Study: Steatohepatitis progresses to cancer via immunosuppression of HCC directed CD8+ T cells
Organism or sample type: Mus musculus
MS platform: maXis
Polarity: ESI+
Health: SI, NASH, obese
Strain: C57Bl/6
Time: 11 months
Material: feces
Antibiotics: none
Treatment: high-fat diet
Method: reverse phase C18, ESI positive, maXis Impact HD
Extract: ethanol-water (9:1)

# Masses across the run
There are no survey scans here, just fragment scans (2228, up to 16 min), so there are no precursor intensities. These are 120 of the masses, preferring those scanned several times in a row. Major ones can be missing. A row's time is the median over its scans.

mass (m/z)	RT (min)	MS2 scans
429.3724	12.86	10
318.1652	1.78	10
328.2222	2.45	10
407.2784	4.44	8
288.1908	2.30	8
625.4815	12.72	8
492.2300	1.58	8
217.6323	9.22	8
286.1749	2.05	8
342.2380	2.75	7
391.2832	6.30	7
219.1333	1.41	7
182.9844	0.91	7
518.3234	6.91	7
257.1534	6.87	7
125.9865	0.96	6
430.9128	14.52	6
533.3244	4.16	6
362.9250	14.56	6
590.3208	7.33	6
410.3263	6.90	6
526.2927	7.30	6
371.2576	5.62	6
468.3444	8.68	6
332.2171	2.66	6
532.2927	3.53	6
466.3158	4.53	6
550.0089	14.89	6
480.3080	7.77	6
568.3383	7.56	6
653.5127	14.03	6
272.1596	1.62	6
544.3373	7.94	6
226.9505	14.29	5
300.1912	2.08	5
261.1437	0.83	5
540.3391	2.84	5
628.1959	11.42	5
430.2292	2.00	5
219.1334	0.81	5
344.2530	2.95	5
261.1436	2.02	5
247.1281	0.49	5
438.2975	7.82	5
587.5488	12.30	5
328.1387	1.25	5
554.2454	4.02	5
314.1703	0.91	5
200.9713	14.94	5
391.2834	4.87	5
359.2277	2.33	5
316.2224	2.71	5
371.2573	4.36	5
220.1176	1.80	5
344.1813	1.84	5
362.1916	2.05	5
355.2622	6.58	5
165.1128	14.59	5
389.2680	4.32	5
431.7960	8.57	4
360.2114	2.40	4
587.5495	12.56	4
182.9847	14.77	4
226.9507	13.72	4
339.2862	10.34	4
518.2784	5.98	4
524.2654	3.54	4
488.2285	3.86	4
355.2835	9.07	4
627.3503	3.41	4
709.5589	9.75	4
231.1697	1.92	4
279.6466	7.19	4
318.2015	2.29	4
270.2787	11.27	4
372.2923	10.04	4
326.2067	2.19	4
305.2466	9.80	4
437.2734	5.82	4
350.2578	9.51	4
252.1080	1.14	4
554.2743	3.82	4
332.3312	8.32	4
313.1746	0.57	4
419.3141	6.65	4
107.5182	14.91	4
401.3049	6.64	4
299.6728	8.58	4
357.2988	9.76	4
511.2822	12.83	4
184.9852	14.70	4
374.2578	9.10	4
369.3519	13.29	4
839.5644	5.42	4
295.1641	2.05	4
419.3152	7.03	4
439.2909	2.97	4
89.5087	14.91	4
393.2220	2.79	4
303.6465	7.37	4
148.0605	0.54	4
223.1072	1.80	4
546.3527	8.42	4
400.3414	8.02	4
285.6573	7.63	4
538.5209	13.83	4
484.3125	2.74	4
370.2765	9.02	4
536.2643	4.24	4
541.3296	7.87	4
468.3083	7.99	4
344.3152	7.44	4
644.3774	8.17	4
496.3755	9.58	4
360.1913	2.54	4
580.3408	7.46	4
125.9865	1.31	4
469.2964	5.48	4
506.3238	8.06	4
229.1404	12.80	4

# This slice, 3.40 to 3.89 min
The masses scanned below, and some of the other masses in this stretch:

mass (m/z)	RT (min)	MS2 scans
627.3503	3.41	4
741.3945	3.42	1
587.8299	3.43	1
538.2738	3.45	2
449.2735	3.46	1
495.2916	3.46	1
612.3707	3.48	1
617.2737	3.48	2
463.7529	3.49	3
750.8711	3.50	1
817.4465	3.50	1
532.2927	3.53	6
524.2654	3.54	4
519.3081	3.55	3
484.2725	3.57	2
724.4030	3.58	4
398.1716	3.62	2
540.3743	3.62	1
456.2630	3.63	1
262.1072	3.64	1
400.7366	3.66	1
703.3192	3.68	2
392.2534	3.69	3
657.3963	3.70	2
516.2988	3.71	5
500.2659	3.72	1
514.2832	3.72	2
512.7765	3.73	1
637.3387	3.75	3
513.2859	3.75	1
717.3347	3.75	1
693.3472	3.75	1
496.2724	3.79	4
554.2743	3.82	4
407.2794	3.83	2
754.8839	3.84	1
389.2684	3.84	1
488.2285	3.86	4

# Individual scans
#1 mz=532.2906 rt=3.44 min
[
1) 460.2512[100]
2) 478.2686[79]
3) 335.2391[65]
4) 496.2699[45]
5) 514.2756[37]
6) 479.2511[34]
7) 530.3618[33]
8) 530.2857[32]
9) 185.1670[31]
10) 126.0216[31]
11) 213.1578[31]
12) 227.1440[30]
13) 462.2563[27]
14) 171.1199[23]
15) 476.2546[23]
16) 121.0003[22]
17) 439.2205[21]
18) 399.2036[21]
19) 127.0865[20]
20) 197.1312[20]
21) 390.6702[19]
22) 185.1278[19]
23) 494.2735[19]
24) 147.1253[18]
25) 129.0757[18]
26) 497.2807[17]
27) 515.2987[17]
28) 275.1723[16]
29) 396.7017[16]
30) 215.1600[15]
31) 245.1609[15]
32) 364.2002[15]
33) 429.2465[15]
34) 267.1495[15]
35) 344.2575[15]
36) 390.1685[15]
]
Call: Best ion formula, uncertain: C26H46NO8S+. This scan alone may not settle the call.

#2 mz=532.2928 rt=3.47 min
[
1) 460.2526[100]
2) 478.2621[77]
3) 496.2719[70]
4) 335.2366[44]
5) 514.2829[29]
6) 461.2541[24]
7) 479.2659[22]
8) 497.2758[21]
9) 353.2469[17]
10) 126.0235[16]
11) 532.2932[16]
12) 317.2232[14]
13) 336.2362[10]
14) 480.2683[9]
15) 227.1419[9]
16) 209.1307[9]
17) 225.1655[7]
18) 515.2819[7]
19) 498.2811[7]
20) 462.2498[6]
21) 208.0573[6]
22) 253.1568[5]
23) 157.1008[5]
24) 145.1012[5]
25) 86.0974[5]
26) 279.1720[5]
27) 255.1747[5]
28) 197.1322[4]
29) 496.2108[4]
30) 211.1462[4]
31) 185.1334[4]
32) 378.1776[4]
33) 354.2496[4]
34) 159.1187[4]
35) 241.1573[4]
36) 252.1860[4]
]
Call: C26H46NO8S+; most likely C26H45NO8S as [M+H]+. No structure assigned.
Peaks: 532.2932 precursor; 514.2829 C26H44NO7S+ loss of H2O; 496.2719 C26H42NO6S+ loss of 2 H2O; 478.2621 C26H40NO5S+ loss of 3 H2O; 460.2526 C26H38NO4S+; 353.2469 C24H33O2+; 336.2362 C20H34NOS+; 335.2366 C24H31O+; 255.1747 C18H23O+; 197.1322 C15H17+; 185.1334 C14H17+; 157.1008 C12H13+; 145.1012 C11H13+; 86.0974 C5H12N+

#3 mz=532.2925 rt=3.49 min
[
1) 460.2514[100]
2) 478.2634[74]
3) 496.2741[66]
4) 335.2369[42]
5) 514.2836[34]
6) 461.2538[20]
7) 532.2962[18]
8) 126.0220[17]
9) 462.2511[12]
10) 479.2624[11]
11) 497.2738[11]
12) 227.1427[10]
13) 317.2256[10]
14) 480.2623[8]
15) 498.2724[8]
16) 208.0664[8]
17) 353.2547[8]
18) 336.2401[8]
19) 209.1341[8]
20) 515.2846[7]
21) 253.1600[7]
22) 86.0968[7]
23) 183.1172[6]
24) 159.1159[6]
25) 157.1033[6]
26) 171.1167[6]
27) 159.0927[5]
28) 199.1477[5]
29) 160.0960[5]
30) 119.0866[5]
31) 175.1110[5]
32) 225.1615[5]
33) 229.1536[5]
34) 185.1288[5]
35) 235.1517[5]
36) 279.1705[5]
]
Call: C26H46NO8S+; most likely C26H45NO8S as [M+H]+. No structure assigned.
Peaks: 532.2962 precursor; 514.2836 C26H44NO7S+ loss of H2O; 496.2741 C26H42NO6S+ loss of 2 H2O; 480.2623 C22H42NO8S+ loss of C4H4; 478.2634 C26H40NO5S+ loss of 3 H2O; 462.2511 C22H40NO7S+ loss of C4H6O; 460.2514 C26H38NO4S+; 353.2547 C17H37O7+; 335.2369 C24H31O+; 317.2256 C24H29+; 253.1600 C18H21O+; 235.1517 C15H23S+; 227.1427 C16H19O+; 199.1477 C15H19+; 183.1172 C14H15+; 171.1167 C13H15+; 126.0220 C2H8NO3S+; 119.0866 C9H11+; 86.0968 C5H12N+

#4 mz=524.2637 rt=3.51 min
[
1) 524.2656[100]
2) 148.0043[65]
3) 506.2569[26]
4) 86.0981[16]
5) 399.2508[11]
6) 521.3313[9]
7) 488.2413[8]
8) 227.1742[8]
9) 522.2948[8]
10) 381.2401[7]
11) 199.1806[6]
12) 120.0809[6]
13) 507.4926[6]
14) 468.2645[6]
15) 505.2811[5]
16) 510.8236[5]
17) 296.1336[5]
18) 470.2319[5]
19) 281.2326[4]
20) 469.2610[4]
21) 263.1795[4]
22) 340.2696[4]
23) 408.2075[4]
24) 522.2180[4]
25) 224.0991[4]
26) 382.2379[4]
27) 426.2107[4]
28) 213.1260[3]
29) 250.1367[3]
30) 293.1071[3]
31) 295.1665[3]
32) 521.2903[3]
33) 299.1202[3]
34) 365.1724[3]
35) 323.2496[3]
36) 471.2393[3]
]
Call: C25H43NNaO7S+; most likely C25H43NO7S as [M+Na]+. No structure assigned.
Peaks: 524.2656 precursor; 506.2569 C25H41NNaO6S+ loss of H2O; 471.2393 C22H40NaO7S+ loss of C3H3N; 408.2075 C18H34NO7S+; 399.2508 C23H36NaO4+; 293.1071 C12H21O6S+; 263.1795 C20H23+; 213.1260 C13H18NaO+; 148.0043 C2H7NNaO3S+; 120.0809 C8H10N+

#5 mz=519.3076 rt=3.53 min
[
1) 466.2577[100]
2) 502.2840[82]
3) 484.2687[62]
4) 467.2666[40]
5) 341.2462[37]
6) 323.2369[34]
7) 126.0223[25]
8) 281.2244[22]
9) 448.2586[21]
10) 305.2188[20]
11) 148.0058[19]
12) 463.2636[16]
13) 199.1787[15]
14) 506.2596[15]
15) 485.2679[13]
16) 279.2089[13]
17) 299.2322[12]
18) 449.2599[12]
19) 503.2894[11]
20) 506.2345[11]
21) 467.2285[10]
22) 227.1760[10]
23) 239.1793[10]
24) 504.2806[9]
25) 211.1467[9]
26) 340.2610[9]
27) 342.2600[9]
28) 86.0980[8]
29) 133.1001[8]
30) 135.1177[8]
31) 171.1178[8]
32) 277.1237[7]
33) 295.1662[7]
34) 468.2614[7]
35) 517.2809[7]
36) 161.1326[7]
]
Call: Appears at about the same time as scan 4, and together they fit one molecule, C25H43NO7S, as [M+Na]+ there and [M+NH4]+ here. So this ion is probably C25H47N2O7S+.

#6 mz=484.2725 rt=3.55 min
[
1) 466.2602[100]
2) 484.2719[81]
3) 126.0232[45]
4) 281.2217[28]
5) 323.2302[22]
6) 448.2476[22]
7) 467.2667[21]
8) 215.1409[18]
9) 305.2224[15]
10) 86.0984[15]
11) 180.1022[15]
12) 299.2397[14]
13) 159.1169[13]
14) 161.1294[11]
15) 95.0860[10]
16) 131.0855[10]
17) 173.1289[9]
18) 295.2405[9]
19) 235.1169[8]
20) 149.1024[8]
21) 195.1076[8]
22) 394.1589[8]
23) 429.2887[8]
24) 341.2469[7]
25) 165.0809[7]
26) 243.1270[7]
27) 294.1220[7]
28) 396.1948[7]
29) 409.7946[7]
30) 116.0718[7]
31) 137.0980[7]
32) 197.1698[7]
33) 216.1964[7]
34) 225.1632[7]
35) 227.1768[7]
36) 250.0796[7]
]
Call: Best ion formula, uncertain: C25H42NO6S+. This ion alone may not settle the call.

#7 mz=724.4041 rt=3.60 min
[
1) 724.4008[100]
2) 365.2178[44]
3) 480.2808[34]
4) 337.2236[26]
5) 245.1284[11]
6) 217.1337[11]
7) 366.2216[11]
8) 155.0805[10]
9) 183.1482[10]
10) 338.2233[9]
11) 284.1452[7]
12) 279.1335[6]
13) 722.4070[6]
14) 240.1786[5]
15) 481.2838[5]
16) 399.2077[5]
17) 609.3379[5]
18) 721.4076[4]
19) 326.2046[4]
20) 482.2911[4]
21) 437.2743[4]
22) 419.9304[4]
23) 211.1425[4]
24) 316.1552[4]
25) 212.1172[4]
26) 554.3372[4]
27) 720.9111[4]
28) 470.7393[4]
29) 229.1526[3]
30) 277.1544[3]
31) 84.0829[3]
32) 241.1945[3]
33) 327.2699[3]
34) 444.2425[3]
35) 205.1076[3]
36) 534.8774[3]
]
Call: C37H54N7O8+; most likely C37H53N7O8 as [M+H]+. No structure assigned.
Structure candidates for C37H53N7O8 [M+H]+, most likely first: CCC(C)C(NC(=O)C1CCCN1C(=O)CNC(=O)C1CCCN1C(=O)C(Cc1ccccc1)NC(=O)C1CCCN1)C(=O)N1CCCC1C(=O)O (in silico), p=0.15; CC(C)CC(NC(=O)C1CCCN1C(=O)CNC(=O)C1CCCN1C(=O)C(Cc1ccccc1)NC(=O)C1CCCN1)C(=O)N1CCCC1C(=O)O (in silico), p=0.03; none of these, p=0.82
Peaks: 724.4008 precursor; 480.2808 C23H38N5O6+; 399.2077 C26H27N2O2+; 338.2233 C21H28N3O+; 327.2699 C23H35O+; 326.2046 C11H28N5O6+; 284.1452 C9H22N3O7+; 279.1335 C14H19N2O4+; 277.1544 C15H21N2O3+; 245.1284 C14H17N2O2+; 241.1945 C18H25+; 217.1337 C13H17N2O+; 205.1076 C9H17O5+; 155.0805 C5H9N5O+•

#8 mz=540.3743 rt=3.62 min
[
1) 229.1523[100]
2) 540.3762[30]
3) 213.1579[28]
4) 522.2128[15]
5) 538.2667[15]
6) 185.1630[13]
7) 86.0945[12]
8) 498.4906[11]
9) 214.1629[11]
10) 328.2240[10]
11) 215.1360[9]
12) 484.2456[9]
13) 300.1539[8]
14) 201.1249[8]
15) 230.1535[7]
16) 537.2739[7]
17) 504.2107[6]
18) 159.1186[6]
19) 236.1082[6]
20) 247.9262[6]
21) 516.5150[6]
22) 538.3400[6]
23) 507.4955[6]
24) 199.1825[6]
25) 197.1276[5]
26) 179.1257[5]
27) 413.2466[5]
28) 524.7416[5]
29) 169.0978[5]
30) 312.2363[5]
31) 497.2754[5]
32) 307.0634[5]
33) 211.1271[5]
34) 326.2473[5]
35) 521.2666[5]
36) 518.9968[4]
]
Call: Best ion formula, uncertain: C27H50N5O6+.

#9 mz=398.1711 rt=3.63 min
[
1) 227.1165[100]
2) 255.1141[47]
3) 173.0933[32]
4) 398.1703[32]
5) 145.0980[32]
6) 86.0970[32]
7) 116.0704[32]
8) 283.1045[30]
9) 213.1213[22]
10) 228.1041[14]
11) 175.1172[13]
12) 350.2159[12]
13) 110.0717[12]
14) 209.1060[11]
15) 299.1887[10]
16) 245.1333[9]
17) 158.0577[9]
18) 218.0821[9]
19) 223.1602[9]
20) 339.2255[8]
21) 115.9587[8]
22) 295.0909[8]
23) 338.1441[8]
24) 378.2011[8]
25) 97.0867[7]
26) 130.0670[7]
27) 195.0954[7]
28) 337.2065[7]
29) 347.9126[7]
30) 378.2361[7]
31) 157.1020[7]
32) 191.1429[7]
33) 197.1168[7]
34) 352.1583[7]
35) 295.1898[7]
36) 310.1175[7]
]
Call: C21H24N3O5+; most likely C21H23N3O5 as [M+H]+. No structure assigned. This scan alone may not settle the call.
Structure candidates for C21H23N3O5 [M+H]+, most likely first: O=C(Cc1c[nH]c2ccccc12)C(=O)N1CCCC1C(=O)N1CCCC1C(=O)O (in silico), p=0.15; none of these, p=0.85
Peaks: 398.1703 precursor; 255.1141 C15H15N2O2+; 245.1333 C19H17+; 227.1165 C11H17NO4+•; 218.0821 C12H12NO3+; 197.1168 C11H17O3+; 191.1429 C13H19O+; 173.0933 C7H13N2O3+; 157.1020 C12H13+; 145.0980 C6H13N2O2+; 116.0704 C5H10NO2+; 110.0717 C5H8N3+; 86.0970 C5H12N+

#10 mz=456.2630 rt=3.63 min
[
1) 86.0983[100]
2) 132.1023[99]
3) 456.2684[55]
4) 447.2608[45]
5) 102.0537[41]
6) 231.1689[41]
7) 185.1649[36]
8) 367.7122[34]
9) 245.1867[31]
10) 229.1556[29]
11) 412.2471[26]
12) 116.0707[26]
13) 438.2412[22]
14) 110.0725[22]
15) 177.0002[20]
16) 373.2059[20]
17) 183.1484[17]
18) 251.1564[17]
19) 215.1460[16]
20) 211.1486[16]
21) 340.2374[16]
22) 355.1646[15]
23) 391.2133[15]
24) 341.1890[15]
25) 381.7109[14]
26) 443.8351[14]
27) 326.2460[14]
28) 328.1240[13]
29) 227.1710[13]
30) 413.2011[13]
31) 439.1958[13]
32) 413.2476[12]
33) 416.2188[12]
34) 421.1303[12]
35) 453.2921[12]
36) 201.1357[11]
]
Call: Small ions: 132.1023 C6H14NO2+, 116.0707 C5H10NO2+.

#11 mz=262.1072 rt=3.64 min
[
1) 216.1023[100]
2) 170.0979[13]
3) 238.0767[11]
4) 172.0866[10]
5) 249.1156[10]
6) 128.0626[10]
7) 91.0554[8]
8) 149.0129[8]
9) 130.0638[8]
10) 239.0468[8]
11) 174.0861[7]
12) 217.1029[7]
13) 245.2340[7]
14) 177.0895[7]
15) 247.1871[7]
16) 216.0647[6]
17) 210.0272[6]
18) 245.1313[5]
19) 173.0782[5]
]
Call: Best ion formula, uncertain: C14H16NO4+.
Peaks: 216.1023 C13H14NO2+ loss of CH2O2

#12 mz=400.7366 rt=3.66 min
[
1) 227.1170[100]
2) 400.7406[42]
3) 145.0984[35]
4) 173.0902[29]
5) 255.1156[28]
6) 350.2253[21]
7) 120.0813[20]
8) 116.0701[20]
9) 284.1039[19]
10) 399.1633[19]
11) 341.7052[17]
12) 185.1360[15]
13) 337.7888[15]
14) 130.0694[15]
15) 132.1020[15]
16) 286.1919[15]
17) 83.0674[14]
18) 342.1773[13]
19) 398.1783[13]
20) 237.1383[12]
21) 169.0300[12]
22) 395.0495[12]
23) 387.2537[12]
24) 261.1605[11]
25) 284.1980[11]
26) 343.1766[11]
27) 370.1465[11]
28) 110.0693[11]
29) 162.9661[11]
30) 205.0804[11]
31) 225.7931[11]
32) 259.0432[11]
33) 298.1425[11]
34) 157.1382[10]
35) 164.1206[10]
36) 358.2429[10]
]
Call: Small ions: 132.1020 C6H14NO2+, 120.0813 C8H10N+.

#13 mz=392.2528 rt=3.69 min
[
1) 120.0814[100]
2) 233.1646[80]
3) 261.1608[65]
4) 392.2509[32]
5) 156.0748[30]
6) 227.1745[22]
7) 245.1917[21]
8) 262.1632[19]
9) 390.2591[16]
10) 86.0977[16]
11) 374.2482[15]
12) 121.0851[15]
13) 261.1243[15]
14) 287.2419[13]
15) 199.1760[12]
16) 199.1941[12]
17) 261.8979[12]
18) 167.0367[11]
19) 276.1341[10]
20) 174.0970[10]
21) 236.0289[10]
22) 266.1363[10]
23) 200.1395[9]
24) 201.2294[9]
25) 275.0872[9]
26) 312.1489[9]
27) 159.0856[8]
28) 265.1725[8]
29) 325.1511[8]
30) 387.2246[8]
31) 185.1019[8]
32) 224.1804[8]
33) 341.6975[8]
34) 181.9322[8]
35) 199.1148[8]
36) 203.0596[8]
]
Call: Tentatively Phe-Leu-Leu, CC(C)CC(NC(=O)C(CC(C)C)NC(=O)C(N)Cc1ccccc1)C(=O)O or a related isomer (C21H33N3O4, [M+H]+). This scan alone may not settle the call.
Structure candidates for C21H33N3O4 [M+H]+, most likely first: Phe-Leu-Leu, CC(C)CC(NC(=O)C(CC(C)C)NC(=O)C(N)Cc1ccccc1)C(=O)O, p=0.06; Phe-Ile-Leu, CCC(C)C(NC(=O)C(N)Cc1ccccc1)C(=O)NC(CC(C)C)C(=O)O, p=0.04; none of these, p=0.90
Peaks: 392.2509 precursor; 276.1341 C14H18N3O3+; 261.1608 C15H21N2O2+; 261.1243 C14H17N2O3+; 233.1646 C14H21N2O+; 200.1395 C9H18N3O2+; 120.0814 C8H10N+

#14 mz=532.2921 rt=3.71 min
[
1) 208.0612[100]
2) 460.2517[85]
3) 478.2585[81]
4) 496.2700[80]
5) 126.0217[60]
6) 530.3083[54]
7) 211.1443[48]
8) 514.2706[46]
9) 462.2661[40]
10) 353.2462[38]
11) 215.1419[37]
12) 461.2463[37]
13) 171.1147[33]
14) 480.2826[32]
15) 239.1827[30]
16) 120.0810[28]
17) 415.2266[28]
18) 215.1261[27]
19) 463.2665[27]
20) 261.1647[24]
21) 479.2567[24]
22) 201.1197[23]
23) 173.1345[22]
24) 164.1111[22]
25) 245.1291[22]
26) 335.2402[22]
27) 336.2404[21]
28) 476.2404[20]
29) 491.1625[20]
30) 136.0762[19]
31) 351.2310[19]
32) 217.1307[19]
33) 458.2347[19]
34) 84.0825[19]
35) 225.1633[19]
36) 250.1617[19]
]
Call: Best ion formula, uncertain: C26H46NO8S+.

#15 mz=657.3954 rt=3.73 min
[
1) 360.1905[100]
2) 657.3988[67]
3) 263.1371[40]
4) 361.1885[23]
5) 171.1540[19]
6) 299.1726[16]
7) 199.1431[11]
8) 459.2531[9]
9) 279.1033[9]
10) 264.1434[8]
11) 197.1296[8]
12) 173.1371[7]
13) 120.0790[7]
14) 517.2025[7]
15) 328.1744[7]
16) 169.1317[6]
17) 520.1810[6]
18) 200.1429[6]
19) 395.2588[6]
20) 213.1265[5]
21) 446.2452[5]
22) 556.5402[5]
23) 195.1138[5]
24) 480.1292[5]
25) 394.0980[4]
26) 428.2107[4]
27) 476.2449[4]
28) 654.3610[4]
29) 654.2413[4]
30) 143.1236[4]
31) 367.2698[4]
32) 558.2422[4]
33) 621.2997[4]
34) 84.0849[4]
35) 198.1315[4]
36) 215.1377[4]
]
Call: Best ion formula, uncertain: C34H53N6O7+.
Structure candidates for C34H52N6O7 [M+H]+, most likely first: CC(C)C(N)C(=O)NC(C(=O)NC(C(=O)N1CCCC1C(=O)N1CCCC1C(=O)NC(Cc1ccccc1)C(=O)O)C(C)C)C(C)C, p=0.31; none of these, p=0.69
Peaks: 657.3988 precursor; 395.2588 C26H35O3+; 361.1885 C18H25N4O4+; 299.1726 C13H23N4O4+; 200.1429 C14H18N+; 197.1296 C10H17N2O2+; 195.1138 C10H15N2O2+

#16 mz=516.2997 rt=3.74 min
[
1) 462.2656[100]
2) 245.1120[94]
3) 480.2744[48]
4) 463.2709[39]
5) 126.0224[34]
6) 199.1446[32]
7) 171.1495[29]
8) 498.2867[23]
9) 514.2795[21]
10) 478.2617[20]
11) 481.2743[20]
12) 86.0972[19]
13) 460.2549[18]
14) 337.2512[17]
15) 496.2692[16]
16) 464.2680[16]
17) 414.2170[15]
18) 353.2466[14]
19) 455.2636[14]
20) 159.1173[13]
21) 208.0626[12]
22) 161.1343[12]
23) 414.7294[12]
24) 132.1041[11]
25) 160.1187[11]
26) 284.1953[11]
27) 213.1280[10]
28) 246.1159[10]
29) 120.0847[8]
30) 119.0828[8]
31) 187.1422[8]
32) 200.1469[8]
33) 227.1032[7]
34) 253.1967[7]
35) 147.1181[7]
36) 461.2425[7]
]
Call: C26H46NO7S+; most likely C26H45NO7S as [M+H]+. No structure assigned.

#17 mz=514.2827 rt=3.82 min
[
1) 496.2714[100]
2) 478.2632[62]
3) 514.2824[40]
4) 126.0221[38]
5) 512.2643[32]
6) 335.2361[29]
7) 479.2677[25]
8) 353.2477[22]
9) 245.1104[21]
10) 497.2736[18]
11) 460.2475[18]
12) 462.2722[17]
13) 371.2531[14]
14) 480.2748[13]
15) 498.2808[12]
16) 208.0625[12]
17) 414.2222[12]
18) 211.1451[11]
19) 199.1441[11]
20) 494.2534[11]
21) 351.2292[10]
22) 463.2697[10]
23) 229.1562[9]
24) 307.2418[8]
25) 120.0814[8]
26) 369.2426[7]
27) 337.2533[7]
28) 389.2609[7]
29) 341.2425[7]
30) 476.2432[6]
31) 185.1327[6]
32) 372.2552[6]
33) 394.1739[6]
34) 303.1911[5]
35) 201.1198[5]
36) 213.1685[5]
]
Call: The ion is C26H44NO7S+. This ion alone may not settle the call.

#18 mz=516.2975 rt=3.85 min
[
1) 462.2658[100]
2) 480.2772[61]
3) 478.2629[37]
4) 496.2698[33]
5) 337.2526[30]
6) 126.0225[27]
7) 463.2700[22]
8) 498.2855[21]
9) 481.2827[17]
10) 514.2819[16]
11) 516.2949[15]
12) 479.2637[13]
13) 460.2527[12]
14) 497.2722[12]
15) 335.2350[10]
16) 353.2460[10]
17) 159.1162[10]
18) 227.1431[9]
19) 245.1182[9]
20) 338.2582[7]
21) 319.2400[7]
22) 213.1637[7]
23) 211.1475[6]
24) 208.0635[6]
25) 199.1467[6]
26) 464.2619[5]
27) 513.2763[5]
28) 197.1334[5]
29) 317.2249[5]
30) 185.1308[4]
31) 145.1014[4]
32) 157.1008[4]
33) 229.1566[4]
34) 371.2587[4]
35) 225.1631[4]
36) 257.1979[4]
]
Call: Likely taurohyocholic acid, CC(CCC(=O)NCCS(=O)(=O)O)C1CCC2C3C(O)C(O)C4CC(O)CCC4(C)C3CCC12C or a close isomer (C26H45NO7S, [M+H]+).
Structure candidates for C26H45NO7S [M+H]+, most likely first: taurohyocholic acid, CC(CCC(=O)NCCS(=O)(=O)O)C1CCC2C3C(O)C(O)C4CC(O)CCC4(C)C3CCC12C, p=0.25; CC(CCC(=O)NCCS(=O)(=O)O)C1CCC2C3CC(O)C4CC(O)CCC4(C)C3CC(O)C12C, p=0.05; CC(CCC(=O)NCCS(=O)(=O)O)C1CCC2C3(O)CCC4CC(O)CCC4(C)C3CC(O)C12C, p=0.03; none of these, p=0.67
Peaks: 516.2949 precursor; 480.2772 C26H42NO5S+ loss of 2 H2O; 337.2526 C24H33O+; 245.1182 C15H17O3+; 227.1431 C16H19O+; 213.1637 C16H21+; 208.0635 C7H14NO4S+; 197.1334 C15H17+; 159.1162 C12H15+; 157.1008 C12H13+; 145.1014 C11H13+; 126.0225 C2H8NO3S+

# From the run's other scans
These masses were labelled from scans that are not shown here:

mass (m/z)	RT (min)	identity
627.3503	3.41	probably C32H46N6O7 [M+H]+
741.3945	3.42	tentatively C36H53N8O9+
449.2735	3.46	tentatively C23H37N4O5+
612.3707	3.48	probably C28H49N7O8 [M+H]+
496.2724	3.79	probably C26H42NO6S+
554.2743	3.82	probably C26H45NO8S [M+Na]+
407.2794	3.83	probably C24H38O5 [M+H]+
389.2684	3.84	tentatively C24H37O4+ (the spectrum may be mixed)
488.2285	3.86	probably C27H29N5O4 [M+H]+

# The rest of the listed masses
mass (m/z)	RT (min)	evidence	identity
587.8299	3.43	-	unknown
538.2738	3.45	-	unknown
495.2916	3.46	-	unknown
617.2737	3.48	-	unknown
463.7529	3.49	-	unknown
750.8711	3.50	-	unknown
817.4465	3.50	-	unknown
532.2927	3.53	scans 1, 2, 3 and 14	probably C26H45NO8S [M+H]+
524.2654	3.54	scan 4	probably C25H43NO7S [M+Na]+
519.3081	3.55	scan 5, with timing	probably [M+NH4]+ of the molecule that gives 524.2654 (C25H43NO7S)
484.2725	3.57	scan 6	tentatively C25H42NO6S+
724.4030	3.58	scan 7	probably C37H53N7O8 [M+H]+
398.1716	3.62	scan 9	probably C21H23N3O5 [M+H]+
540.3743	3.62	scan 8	tentatively C27H50N5O6+
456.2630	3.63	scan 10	unknown
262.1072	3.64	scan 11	tentatively C14H16NO4+
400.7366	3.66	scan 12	unknown
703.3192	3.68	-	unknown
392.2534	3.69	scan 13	tentatively Phe-Leu-Leu or an isomer, C21H33N3O4 [M+H]+
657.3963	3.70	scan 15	tentatively C34H53N6O7+
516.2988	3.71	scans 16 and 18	likely taurohyocholic acid or an isomer, C26H45NO7S [M+H]+
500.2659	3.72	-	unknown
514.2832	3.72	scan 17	probably C26H44NO7S+
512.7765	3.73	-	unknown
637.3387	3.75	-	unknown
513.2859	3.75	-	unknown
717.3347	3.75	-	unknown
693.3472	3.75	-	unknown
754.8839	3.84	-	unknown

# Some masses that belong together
- At 3.54 min, 2 masses probably come from one molecule, C25H43NO7S: 524.2654 [M+Na]+ and 519.3081 [M+NH4]+.